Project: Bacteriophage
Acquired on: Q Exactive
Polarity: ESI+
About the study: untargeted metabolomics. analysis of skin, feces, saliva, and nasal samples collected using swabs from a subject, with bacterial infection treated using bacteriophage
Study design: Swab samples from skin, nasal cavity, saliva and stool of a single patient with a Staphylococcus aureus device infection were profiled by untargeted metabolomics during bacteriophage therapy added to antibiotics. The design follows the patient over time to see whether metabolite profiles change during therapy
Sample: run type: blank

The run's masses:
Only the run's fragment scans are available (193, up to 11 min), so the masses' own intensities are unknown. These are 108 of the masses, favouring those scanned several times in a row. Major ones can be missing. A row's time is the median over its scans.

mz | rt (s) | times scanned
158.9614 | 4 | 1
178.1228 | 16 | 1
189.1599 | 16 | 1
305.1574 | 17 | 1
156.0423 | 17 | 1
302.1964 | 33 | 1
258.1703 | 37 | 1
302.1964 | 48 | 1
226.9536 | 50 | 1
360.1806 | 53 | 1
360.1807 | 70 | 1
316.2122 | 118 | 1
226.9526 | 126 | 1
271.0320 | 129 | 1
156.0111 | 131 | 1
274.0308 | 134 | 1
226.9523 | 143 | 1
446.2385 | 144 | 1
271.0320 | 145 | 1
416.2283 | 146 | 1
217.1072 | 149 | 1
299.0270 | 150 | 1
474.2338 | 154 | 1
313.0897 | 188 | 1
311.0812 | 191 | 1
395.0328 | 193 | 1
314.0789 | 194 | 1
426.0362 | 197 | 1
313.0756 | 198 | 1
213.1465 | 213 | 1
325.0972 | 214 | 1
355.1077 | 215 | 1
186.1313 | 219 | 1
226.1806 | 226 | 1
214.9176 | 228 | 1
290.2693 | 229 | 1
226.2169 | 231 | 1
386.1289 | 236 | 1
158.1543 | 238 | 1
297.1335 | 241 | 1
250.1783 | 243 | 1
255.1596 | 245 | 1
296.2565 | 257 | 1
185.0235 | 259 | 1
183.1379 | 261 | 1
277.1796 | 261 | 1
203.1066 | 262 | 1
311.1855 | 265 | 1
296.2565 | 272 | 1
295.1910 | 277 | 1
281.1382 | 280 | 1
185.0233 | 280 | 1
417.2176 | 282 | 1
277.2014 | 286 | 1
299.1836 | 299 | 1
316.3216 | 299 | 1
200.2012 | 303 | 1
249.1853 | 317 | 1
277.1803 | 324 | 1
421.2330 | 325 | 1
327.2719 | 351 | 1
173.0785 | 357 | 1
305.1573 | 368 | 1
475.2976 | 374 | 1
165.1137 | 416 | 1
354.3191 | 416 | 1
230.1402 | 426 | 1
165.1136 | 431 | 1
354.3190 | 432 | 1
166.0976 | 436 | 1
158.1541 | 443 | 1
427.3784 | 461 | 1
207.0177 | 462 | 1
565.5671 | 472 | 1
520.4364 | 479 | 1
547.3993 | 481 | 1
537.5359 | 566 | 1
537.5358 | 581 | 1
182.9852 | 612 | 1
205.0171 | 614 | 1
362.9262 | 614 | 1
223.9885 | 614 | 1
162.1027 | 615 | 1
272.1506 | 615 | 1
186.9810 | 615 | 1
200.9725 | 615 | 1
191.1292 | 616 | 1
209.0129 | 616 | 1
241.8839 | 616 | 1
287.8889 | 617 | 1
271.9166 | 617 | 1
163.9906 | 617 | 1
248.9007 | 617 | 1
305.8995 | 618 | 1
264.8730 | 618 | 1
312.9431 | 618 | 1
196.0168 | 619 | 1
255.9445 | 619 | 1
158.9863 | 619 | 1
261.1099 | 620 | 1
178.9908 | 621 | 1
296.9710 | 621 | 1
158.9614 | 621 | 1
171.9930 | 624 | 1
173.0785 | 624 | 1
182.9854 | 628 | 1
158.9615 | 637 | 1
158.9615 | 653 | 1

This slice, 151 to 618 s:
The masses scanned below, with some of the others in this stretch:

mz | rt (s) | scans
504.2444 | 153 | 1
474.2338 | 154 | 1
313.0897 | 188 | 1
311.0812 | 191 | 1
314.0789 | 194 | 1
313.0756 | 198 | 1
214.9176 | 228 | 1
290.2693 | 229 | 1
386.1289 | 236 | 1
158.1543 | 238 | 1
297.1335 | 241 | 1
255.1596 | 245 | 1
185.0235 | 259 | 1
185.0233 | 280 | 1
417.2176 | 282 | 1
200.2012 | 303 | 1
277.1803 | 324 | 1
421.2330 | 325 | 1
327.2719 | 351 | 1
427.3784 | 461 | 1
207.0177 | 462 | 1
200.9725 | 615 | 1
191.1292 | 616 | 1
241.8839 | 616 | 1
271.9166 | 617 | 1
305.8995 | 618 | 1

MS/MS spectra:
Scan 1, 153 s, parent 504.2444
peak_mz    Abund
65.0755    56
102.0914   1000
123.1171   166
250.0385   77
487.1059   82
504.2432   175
Low-mass fragments fit 123.1171 C9H15+, 102.0914 C5H12NO+. No formula scored well. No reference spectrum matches.

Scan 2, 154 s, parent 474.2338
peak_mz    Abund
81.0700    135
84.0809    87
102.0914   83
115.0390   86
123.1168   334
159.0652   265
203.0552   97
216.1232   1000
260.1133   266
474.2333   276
Best ion formula, uncertain: C22H36NO10+. Confidence 0.70.
Peak formulas, by exact mass: 81.0700 C6H9+; 84.0809 C5H10N+; 102.0914 C5H12NO+; 115.0390 C5H7O3+; 123.1168 C9H15+; 159.0652 C7H11O4+; 203.0552 C8H11O6+; 216.1232 C10H18NO4+; 260.1133 C11H18NO6+; 474.2333 C22H36NO10+ (precursor)

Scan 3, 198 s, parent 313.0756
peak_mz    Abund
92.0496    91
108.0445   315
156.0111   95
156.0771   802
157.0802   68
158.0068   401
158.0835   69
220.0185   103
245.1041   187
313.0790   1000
Candidate ion formulas, none certain: C9H14N4NaO7+, score 0.53. The first would be C9H14N4O7 as [M+Na]+. Under C9H14N4NaO7+: assigned ions: 220.0185 C3H7N3NaO7+, 158.0068 C3H5NNaO5+, 156.0771 C6H10N3O2+, 108.0445 C6H6NO+, 92.0496 C6H6N+. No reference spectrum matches.

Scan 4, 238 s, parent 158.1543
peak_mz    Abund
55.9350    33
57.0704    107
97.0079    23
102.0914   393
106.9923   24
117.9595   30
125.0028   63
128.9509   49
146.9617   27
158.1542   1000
Likely formula C9H19NO ([M+H]+, ion C9H20NO+). Confidence 0.89.
Peak formulas, by exact mass: 57.0704 C4H9+; 102.0914 C5H12NO+; 158.1542 C9H20NO+ (precursor)
Ranked candidates for C9H19NO [M+H]+: 3-methyl-N-(2-methylpropyl)butanamide, CC(C)CNC(=O)CC(C)C, p=0.06; N-(2-methylpropyl)pentanamide, CCCCC(=O)NCC(C)C, p=0.06; N,N-dibutylformamide, CCCCN(C=O)CCCC, p=0.05; other, p=0.83

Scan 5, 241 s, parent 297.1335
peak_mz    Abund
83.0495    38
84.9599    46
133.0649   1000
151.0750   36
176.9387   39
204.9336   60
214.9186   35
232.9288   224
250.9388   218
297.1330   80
Likely formula C15H20O6 ([M+H]+, ion C15H21O6+). Confidence 0.85.
Peak formulas, by exact mass: 133.0649 C9H9O+; 297.1330 C15H21O6+ (precursor)

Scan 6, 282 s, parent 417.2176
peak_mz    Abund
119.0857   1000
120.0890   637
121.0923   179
Low-mass fragments fit 119.0857 C9H11+. Candidate ion formulas, none certain: C26H29N2O3+, score 0.66. The first would be C26H28N2O3 as [M+H]+. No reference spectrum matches.

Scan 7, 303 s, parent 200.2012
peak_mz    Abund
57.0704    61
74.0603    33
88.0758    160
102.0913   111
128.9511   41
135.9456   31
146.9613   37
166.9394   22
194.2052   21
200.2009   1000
[M+H]+ of C12H25NO; a weak lead is Dodecanamide, CCCCCCCCCCCC(N)=O or something close to it. Confidence 0.60.
Peak formulas, by exact mass: 57.0704 C4H9+; 74.0603 C3H8NO+; 88.0758 C4H10NO+; 102.0913 C5H12NO+; 200.2009 C12H26NO+ (precursor)

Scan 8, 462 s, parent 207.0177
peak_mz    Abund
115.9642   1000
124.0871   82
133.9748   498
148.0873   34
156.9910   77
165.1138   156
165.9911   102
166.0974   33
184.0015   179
No formula scored well. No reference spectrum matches.

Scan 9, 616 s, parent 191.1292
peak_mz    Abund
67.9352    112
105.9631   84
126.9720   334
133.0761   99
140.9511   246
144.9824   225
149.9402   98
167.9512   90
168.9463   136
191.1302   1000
Best ion formula, uncertain: C10H15N4+. The call may need more than this one scan.

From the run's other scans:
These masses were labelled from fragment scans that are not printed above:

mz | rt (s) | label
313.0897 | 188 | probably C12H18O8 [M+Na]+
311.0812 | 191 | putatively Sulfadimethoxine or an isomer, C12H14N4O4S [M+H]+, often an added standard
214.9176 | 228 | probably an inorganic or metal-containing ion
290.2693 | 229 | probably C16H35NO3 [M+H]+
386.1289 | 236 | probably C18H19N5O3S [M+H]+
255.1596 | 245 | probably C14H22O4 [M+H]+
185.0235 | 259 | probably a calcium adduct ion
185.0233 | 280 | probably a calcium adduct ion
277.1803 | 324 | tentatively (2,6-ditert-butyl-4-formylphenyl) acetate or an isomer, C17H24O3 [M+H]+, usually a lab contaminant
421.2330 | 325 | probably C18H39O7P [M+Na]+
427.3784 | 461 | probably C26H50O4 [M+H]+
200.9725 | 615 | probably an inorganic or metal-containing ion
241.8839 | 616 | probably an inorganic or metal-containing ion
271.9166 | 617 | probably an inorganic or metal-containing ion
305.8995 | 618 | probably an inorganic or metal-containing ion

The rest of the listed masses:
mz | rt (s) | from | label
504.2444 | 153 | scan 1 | unlabelled
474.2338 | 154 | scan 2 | tentatively C22H36NO10+
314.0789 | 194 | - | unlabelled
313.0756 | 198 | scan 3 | unlabelled
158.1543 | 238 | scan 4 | probably C9H19NO [M+H]+
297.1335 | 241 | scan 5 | probably C15H20O6 [M+H]+
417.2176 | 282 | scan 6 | unlabelled
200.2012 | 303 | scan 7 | tentatively Dodecanamide or an isomer, C12H25NO [M+H]+, usually a lab contaminant
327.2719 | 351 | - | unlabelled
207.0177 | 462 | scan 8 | unlabelled
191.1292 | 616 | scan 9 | tentatively C10H15N4+